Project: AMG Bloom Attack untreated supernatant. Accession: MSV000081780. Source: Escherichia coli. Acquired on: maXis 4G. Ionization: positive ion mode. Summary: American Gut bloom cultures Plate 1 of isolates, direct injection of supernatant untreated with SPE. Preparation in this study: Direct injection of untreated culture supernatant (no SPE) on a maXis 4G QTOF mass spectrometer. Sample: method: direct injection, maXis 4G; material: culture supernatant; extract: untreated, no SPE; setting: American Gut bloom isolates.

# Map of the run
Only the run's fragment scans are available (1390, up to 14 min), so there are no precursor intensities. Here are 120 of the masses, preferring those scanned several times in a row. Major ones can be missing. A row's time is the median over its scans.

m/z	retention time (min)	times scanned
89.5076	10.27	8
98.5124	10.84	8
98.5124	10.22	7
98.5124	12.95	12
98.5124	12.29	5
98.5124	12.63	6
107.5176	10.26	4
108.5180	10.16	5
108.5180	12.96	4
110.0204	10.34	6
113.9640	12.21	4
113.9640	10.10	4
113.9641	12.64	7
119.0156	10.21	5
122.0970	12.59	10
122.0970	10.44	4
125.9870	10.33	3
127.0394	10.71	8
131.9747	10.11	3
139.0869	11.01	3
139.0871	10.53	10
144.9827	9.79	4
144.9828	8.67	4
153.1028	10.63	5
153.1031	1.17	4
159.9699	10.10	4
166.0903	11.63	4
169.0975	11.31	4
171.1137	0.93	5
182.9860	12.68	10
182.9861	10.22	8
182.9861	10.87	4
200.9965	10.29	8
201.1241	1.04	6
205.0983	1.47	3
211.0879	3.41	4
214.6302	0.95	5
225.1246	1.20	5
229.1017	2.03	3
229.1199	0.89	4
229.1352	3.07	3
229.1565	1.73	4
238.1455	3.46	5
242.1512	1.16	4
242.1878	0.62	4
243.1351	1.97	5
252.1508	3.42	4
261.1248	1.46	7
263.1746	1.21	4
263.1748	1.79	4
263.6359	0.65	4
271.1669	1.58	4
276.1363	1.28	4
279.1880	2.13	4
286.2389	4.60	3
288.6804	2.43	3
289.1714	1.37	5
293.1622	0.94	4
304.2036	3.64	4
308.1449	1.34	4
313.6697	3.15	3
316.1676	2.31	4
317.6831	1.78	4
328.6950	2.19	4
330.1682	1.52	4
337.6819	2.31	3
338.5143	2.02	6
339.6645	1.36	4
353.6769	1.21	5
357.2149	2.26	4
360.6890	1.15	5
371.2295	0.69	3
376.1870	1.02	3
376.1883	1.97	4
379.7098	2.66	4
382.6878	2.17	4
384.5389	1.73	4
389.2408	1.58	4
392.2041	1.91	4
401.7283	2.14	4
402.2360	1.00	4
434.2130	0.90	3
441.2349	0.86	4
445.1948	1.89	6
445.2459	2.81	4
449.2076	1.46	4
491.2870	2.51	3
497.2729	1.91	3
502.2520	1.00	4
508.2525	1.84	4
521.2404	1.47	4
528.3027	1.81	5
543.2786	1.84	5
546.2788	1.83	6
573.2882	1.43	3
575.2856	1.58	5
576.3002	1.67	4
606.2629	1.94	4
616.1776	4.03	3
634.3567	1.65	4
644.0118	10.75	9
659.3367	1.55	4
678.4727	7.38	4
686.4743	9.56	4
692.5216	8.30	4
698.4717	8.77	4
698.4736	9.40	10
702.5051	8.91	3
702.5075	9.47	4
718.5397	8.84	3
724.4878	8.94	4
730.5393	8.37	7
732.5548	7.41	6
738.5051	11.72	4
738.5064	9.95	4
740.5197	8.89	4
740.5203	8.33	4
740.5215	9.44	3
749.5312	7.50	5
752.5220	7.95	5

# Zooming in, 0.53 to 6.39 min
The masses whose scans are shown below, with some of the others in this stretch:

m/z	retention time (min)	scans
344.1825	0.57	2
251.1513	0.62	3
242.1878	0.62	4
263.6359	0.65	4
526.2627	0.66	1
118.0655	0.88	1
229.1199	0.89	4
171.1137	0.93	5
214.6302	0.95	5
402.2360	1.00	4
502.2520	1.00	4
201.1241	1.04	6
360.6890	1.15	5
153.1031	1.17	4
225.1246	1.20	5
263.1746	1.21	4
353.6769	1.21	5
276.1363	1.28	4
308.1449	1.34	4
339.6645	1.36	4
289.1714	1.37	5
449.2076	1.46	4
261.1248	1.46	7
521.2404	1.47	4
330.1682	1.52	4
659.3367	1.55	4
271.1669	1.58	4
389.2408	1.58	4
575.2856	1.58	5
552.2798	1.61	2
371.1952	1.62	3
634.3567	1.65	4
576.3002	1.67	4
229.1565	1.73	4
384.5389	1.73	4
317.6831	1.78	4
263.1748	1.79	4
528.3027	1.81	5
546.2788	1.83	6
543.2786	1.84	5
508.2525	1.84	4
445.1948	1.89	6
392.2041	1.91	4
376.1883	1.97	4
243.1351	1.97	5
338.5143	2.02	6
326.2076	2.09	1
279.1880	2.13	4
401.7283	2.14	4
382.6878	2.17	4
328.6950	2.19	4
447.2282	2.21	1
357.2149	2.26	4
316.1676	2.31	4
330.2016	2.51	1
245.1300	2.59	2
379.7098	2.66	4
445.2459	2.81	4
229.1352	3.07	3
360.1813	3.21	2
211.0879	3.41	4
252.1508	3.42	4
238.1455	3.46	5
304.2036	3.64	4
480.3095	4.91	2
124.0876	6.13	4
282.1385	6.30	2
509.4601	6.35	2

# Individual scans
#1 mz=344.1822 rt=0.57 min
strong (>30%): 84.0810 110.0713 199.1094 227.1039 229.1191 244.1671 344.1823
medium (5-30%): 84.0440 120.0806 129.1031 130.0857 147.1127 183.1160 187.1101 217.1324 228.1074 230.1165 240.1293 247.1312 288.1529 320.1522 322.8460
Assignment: Likely formula C15H25N3O6 ([M+H]+, ion C15H26N3O6+). Confidence 0.93.
Fragment ions: 84.0440 C4H6NO+; 84.0810 C5H10N+; 110.0713 C5H8N3+; 120.0806 C8H10N+; 129.1031 C6H13N2O+; 130.0857 C6H12NO2+; 147.1127 C6H15N2O2+; 183.1160 C14H15+; 187.1101 C11H13N3+•; 199.1094 C12H13N3+•; 217.1324 C13H17N2O+; 227.1039 C10H15N2O4+; 229.1191 C10H17N2O4+; 230.1165 C14H16NO2+; 247.1312 C13H17N3O2+•; 344.1823 C15H26N3O6+ (precursor)

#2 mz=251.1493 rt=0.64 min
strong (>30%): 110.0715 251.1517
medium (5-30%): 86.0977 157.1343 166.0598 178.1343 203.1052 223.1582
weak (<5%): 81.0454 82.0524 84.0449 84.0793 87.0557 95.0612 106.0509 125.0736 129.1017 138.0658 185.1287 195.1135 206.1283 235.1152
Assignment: Tentative composition C12H19N4O2+. This scan alone may not settle the call. Confidence 0.88.
Possible structures for C12H18N4O2 [M+H]+ (probability): 0.35 Cyclo(histidyl-leucyl), CC(C)CC1NC(=O)C(Cc2cnc[nH]2)NC1=O; 0.65 not listed
Fragment ions: 81.0454 C4H5N2+; 84.0449 C4H6NO+; 87.0557 C3H7N2O+; 95.0612 C5H7N2+; 110.0715 C5H8N3+; 129.1017 C6H13N2O+; 138.0658 C6H8N3O+; 157.1343 C8H17N2O+; 178.1343 C10H16N3+; 185.1287 C9H17N2O2+; 195.1135 C10H15N2O2+; 203.1052 C11H13N3O+•; 206.1283 C11H16N3O+; 251.1517 C12H19N4O2+ (precursor)

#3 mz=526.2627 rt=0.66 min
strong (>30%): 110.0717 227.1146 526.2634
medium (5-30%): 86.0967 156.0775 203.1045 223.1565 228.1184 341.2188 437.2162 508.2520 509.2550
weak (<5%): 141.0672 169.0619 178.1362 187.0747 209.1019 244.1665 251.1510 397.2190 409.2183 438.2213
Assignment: Likely formula C22H35N7O8 ([M+H]+, ion C22H36N7O8+). Confidence 0.96.
Possible structures for C22H35N7O8 [M+H]+ (probability): 0.14 CCC(C)C(NC(=O)CNC(=O)C(N)CCC(=O)O)C(=O)NC(Cc1cnc[nH]1)C(=O)NC(C)C(=O)O (in silico); 0.08 CC(C)CC(NC(=O)CNC(=O)C(N)CCC(=O)O)C(=O)NC(Cc1cnc[nH]1)C(=O)NC(C)C(=O)O; 0.78 not listed
Fragment ions: 86.0967 C5H12N+; 110.0717 C5H8N3+; 156.0775 C6H10N3O2+; 169.0619 C7H9N2O3+; 187.0747 C12H11O2+; 203.1045 C9H11N6+; 209.1019 C8H17O6+; 223.1565 C11H19N4O+; 227.1146 C9H15N4O3+; 244.1665 C11H22N3O3+; 251.1510 C12H19N4O2+; 397.2190 C17H29N6O5+; 409.2183 C18H29N6O5+; 437.2162 C19H29N6O6+; 508.2520 C22H34N7O7+; 526.2634 C22H36N7O8+ (precursor)

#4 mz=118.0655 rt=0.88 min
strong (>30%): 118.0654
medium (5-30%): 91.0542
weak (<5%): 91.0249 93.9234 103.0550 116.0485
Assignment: Composition C8H8N+; not identified further. Confidence 1.00.
Fragment ions: 91.0542 C7H7+; 118.0654 C8H8N+ (precursor)

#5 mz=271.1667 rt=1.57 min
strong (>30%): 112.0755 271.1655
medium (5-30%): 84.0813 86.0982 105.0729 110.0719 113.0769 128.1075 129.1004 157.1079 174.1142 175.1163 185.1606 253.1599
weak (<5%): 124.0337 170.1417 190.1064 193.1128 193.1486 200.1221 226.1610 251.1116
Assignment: Likely formula C13H22N2O4 ([M+H]+, ion C13H23N2O4+). Confidence 0.84. Likely class: Carboxylic acids and derivatives.
Fragment ions: 84.0813 C5H10N+; 112.0755 C6H10NO+; 128.1075 C7H14NO+; 174.1142 C11H14N2+•; 190.1064 C8H16NO4+; 271.1655 C13H23N2O4+ (precursor)

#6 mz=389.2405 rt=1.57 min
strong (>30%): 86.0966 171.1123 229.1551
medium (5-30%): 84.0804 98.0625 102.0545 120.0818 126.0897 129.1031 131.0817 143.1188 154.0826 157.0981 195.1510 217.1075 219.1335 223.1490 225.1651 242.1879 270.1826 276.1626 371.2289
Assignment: Likely formula C17H32N4O6 ([M+H]+, ion C17H33N4O6+). Confidence 0.74.
Fragment ions: 84.0804 C5H10N+; 86.0966 C5H12N+; 102.0545 C4H8NO2+; 120.0818 C8H10N+; 129.1031 C6H13N2O+; 131.0817 C5H11N2O2+; 143.1188 C7H15N2O+; 154.0826 C3H12N3O4+; 157.0981 C7H13N2O2+; 171.1123 C8H15N2O2+; 217.1075 C10H17O5+; 219.1335 C9H19N2O4+; 229.1551 C11H21N2O3+; 371.2289 C17H31N4O5+

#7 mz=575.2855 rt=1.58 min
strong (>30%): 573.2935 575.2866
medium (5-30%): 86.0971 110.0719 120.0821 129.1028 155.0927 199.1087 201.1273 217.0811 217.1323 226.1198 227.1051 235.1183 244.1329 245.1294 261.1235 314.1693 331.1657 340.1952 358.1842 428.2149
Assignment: Composition C27H39N6O8+; not identified further. Confidence 0.94. Likely class: Polypeptides. This scan alone may not settle the call.
Fragment ions: 86.0971 C5H12N+; 110.0719 C5H8N3+; 129.1028 C6H13N2O+; 155.0927 C6H11N4O+; 199.1087 C9H15N2O3+; 201.1273 C14H17O+; 217.0811 C8H13N2O5+; 226.1198 C10H16N3O3+; 227.1051 C11H11N6+; 244.1329 C15H18NO2+; 245.1294 C14H17N2O2+; 261.1235 C14H17N2O3+; 331.1657 C18H23N2O4+; 428.2149 C18H30N5O7+; 575.2866 C27H39N6O8+ (precursor)

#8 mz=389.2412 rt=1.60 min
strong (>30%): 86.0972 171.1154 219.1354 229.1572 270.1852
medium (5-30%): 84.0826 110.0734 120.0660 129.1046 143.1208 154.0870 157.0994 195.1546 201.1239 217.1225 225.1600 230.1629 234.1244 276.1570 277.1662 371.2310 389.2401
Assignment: Likely formula C17H32N4O6 ([M+H]+, ion C17H33N4O6+). Confidence 0.75.
Fragment ions: 86.0972 C5H12N+; 120.0660 C4H10NO3+; 154.0870 C8H12NO2+; 201.1239 C9H17N2O3+; 217.1225 C14H17O2+; 219.1354 C9H19N2O4+; 225.1600 C12H21N2O2+; 229.1572 C14H19N3+•; 234.1244 C14H18O3+•; 270.1852 C16H22N4+•; 371.2310 C17H31N4O5+; 389.2401 C17H33N4O6+ (precursor)

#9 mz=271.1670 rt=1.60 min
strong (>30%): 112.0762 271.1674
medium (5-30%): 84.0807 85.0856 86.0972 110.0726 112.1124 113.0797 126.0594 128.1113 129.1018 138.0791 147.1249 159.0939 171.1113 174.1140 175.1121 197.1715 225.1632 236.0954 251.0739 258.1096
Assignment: Likely formula C13H22N2O4 ([M+H]+, ion C13H23N2O4+). This scan alone may not settle the call. Confidence 0.87.
Fragment ions: 84.0807 C5H10N+; 86.0972 C5H12N+; 112.0762 C6H10NO+; 112.1124 C7H14N+; 129.1018 C6H13N2O+; 175.1121 C12H15O+; 271.1674 C13H23N2O4+ (precursor)

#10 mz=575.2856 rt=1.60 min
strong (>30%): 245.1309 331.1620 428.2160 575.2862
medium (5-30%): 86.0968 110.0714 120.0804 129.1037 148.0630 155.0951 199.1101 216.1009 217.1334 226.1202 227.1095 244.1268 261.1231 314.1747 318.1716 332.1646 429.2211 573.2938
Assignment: Composition C27H39N6O8+; not identified further. Confidence 0.96. Likely class: Polypeptides. This scan alone may not settle the call.
Fragment ions: 86.0968 C5H12N+; 110.0714 C5H8N3+; 120.0804 C8H10N+; 148.0630 C8H8N2O+•; 199.1101 C12H13N3+•; 217.1334 C13H17N2O+; 244.1268 C5H18N5O6+; 261.1231 C14H17N2O3+; 314.1747 C19H24NO3+; 331.1620 C13H23N4O6+; 575.2862 C27H39N6O8+ (precursor)

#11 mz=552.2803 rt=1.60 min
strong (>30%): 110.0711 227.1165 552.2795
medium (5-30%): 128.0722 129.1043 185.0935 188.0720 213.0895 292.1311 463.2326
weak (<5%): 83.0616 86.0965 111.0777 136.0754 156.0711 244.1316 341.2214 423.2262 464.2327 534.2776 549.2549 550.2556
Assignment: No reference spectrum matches. No formula scored well. By mass alone: 86.0965 C5H12N+.

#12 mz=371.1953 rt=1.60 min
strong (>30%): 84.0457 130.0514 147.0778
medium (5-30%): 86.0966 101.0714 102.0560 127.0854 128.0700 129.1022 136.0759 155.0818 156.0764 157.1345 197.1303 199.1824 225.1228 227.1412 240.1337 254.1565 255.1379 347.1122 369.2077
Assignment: Likely formula C16H26N4O6 ([M+H]+, ion C16H27N4O6+).

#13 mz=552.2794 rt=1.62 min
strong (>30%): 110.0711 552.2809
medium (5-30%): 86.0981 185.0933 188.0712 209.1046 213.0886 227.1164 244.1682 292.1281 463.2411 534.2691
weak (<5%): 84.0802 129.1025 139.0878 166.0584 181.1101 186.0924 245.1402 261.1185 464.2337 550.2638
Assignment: Tentative composition C24H38N7O8+. Another ion of the same compound would help confirm this. Confidence 0.51.
Fragment ions: 84.0802 C5H10N+; 110.0711 C5H8N3+; 129.1025 C6H13N2O+; 185.0933 C8H13N2O3+; 186.0924 C12H12NO+; 188.0712 C11H10NO2+; 213.0886 C10H9N6+; 245.1402 C13H17N4O+; 261.1185 C9H17N4O5+; 534.2691 C24H36N7O7+; 552.2809 C24H38N7O8+ (precursor)

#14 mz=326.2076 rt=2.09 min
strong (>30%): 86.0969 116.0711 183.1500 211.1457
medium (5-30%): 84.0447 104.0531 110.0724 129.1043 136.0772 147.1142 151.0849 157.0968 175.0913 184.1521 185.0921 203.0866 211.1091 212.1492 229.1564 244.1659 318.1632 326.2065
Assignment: Tentative composition C16H28N3O4+. Confidence 0.58.
Possible structures for C16H27N3O4 [M+H]+ (probability): 0.20 Pro-Leu-Pro, CC(C)CC(NC(=O)C1CCCN1)C(=O)N1CCCC1C(=O)O; 0.16 Pro-Ile-Pro, CCC(C)C(NC(=O)C1CCCN1)C(=O)N1CCCC1C(=O)O; 0.08 Ile-Pro-Pro, CCC(C)C(N)C(=O)N1CCCC1C(=O)N1CCCC1C(=O)O; 0.06 Leu-Pro-Pro, CC(C)CC(N)C(=O)N1CCCC1C(=O)N1CCCC1C(=O)O; 0.50 not listed
Fragment ions: 84.0447 C4H6NO+; 86.0969 C5H12N+; 116.0711 C5H10NO2+; 157.0968 C7H13N2O2+; 183.1500 C10H19N2O+; 185.0921 C8H13N2O3+; 211.1091 C10H15N2O3+; 229.1564 C14H19N3+•; 244.1659 C11H22N3O3+; 326.2065 C16H28N3O4+ (precursor)

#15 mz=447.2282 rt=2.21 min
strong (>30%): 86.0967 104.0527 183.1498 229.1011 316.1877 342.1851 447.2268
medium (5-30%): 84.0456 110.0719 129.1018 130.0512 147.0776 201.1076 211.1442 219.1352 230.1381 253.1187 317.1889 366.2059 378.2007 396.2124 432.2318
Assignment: Likely formula C19H34N4O6S ([M+H]+, ion C19H35N4O6S+). Confidence 0.95.
Possible structures for C19H34N4O6S [M+H]+ (probability): 0.08 CSCCC(N)C(=O)N1CCCC1C(=O)NC(CC(C)C)C(=O)NC(CO)C(=O)O (in silico); 0.07 CCC(C)C(NC(=O)C1CCCN1C(=O)C(N)CCSC)C(=O)NC(CO)C(=O)O (in silico); 0.85 not listed
Fragment ions: 86.0967 C5H12N+; 104.0527 C4H10NS+; 110.0719 C5H8N3+; 129.1018 C6H13N2O+; 183.1498 C10H19N2O+; 211.1442 C11H19N2O2+; 219.1352 C9H19N2O4+; 230.1381 C11H20NO4+; 253.1187 C12H17N2O4+; 316.1877 C14H26N3O5+; 342.1851 C16H28N3O3S+; 366.2059 C15H32N3O5S+; 378.2007 C19H28N3O5+; 396.2124 C19H30N3O6+; 447.2268 C19H35N4O6S+ (precursor)

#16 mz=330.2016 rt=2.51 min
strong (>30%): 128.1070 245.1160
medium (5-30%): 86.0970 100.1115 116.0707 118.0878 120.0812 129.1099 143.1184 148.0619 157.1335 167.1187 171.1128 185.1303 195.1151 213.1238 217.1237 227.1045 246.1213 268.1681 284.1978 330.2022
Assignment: Likely formula C15H27N3O5 ([M+H]+, ion C15H28N3O5+). Confidence 0.95.
Fragment ions: 86.0970 C5H12N+; 100.1115 C6H14N+; 116.0707 C5H10NO2+; 120.0812 C8H10N+; 128.1070 C7H14NO+; 143.1184 C7H15N2O+; 157.1335 C8H17N2O+; 167.1187 C9H15N2O+; 171.1128 C8H15N2O2+; 213.1238 C10H17N2O3+; 217.1237 C14H17O2+; 284.1978 C14H26N3O3+; 330.2022 C15H28N3O5+ (precursor)

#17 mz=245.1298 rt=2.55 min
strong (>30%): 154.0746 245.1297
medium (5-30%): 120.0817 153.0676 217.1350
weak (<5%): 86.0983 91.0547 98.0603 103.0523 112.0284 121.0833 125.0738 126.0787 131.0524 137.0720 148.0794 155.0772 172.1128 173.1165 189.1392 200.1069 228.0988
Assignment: Composition C14H17N2O2+; not identified further. Confidence 1.00. Likely class: Carboxylic acids and derivatives.
Fragment ions: 98.0603 C5H8NO+; 120.0817 C8H10N+; 137.0720 C7H9N2O+; 154.0746 C7H10N2O2+•; 172.1128 C12H14N+; 217.1350 C13H17N2O+; 245.1297 C14H17N2O2+ (precursor)

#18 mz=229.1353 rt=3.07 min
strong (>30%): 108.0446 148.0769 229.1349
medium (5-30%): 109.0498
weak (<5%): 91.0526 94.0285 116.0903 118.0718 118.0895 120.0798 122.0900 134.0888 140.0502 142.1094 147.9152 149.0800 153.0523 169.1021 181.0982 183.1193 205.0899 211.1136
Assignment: Composition C14H17N2O+; not identified further. This scan alone may not settle the call.

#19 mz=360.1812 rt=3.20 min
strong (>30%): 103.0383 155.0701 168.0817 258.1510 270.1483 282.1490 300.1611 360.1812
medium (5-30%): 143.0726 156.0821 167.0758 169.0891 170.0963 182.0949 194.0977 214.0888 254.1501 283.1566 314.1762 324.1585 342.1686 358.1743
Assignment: Likely formula C20H25NO5 ([M+H]+, ion C20H26NO5+). Confidence 0.93.
Fragment ions: 103.0383 C4H7O3+; 143.0726 C10H9N+•; 155.0701 C8H11O3+; 168.0817 C12H10N+; 169.0891 C12H11N+•; 170.0963 C12H12N+; 182.0949 C10H14O3+•; 194.0977 C14H12N+; 254.1501 C14H22O4+•; 270.1483 C17H20NO2+; 282.1490 C18H20NO2+; 283.1566 C18H21NO2+•; 300.1611 C18H22NO3+; 314.1762 C19H24NO3+; 324.1585 C20H22NO3+; 342.1686 C20H24NO4+

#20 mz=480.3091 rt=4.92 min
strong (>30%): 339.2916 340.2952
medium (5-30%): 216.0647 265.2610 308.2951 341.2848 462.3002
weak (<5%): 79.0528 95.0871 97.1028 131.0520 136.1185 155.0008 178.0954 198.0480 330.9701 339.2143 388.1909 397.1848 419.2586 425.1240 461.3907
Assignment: Fragments are those of a lysophosphatidylethanolamine. Mass fits LPE 18:1, C23H46NO7P, as [M+H]+.
Fragment ions: 308.2951 C20H38NO+; 339.2916 C21H39O3+; 462.3002 C23H45NO6P+

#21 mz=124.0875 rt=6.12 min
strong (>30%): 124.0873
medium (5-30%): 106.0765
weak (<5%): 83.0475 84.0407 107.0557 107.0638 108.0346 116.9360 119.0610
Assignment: Likely formula C6H9N3 ([M+H]+, ion C6H10N3+).

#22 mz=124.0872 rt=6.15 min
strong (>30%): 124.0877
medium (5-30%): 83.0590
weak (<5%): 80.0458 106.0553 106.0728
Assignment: Composition C6H10N3+; not identified further. This scan alone may not settle the call.

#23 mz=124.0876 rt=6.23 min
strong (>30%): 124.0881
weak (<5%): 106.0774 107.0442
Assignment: Tentative composition C6H10N3+. This scan alone may not settle the call.

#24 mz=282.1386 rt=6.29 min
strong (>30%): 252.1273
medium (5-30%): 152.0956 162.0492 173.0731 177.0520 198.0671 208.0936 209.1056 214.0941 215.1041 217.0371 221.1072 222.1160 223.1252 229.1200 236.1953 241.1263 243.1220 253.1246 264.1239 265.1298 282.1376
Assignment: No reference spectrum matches. No formula scored well. Precursor loses CH2O to 252.1273, C2H4O2 to 222.1160.

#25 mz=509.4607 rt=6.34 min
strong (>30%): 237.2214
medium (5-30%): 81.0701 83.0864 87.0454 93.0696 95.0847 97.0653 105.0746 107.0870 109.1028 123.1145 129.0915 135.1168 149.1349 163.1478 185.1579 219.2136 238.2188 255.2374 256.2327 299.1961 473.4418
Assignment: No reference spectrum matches. Ranked ion formulas (unconfirmed): C32H61O4+, score 0.20. By mass alone: 163.1478 C12H19+, 135.1168 C10H15+, 129.0915 C7H13O2+, 97.0653 C6H9O+, 93.0696 C7H9+, 83.0864 C6H11+, 81.0701 C6H9+.

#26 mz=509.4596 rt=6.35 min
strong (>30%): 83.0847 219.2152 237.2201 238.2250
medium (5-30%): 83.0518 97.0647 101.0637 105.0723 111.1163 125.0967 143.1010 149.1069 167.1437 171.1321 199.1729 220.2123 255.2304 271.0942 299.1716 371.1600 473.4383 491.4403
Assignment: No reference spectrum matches. No formula scored well. Precursor loses 2 H2O to 473.4383. By mass alone: 167.1437 C11H19O+, 149.1069 C9H13N2+, 125.0967 C8H13O+, 111.1163 C8H15+, 83.0847 C6H11+.

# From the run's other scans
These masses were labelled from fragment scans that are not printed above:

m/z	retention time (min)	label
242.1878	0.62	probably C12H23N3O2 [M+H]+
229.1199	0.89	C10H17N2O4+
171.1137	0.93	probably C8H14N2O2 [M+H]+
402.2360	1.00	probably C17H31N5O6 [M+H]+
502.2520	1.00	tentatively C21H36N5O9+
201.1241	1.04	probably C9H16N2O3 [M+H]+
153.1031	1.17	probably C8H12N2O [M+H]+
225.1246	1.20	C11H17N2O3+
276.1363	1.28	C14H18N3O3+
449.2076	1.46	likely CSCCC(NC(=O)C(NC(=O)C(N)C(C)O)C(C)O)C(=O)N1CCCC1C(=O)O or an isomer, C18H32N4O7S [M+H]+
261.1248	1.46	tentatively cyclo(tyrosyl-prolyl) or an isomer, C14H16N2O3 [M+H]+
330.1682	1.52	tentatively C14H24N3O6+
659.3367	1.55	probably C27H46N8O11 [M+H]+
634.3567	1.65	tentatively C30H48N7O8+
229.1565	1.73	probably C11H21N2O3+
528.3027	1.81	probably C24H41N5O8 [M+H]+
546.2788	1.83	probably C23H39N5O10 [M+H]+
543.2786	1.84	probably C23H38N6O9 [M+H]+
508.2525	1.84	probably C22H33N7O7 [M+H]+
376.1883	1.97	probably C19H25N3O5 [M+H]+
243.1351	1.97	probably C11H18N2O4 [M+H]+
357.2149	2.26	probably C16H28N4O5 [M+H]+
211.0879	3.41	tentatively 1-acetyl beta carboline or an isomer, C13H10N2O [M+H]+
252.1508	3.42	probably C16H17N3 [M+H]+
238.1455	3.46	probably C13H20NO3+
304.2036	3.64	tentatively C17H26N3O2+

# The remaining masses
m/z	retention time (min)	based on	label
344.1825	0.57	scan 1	probably C15H25N3O6 [M+H]+
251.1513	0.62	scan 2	tentatively C12H19N4O2+
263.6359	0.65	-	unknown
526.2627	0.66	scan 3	probably C22H35N7O8 [M+H]+
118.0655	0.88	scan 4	C8H8N+
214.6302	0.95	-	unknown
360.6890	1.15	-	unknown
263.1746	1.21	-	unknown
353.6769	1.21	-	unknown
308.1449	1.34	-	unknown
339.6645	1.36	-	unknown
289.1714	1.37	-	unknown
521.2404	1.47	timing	probably [2M+H]+ of the molecule that gives 261.1248 (tentatively cyclo(tyrosyl-prolyl) or an isomer)
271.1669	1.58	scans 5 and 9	probably C13H22N2O4 [M+H]+
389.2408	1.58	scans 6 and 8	probably C17H32N4O6 [M+H]+
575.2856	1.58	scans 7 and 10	probably C27H39N6O8+
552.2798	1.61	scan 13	tentatively C24H38N7O8+
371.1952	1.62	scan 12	probably C16H26N4O6 [M+H]+
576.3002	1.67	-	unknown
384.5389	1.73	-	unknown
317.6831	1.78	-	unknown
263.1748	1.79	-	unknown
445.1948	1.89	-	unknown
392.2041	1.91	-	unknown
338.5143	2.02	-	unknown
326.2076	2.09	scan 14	tentatively C16H28N3O4+
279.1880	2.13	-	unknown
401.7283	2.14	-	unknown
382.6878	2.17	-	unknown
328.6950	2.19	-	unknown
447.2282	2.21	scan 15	probably C19H34N4O6S [M+H]+
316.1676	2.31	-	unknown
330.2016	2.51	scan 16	probably C15H27N3O5 [M+H]+
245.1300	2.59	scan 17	C14H17N2O2+
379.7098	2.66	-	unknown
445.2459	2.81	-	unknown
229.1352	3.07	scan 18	probably C14H17N2O+
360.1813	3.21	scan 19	probably C20H25NO5 [M+H]+
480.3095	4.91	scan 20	LPE 18:1, C23H46NO7P [M+H]+
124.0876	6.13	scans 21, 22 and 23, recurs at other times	probably C6H9N3 [M+H]+ (perhaps background, or a peak's tail)
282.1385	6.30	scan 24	unknown
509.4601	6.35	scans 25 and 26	unknown

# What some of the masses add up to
- At 1.46 min, 2 masses probably come from one molecule, tentatively cyclo(tyrosyl-prolyl) or an isomer (C14H16N2O3): 261.1248 [M+H]+ and 521.2404 [2M+H]+.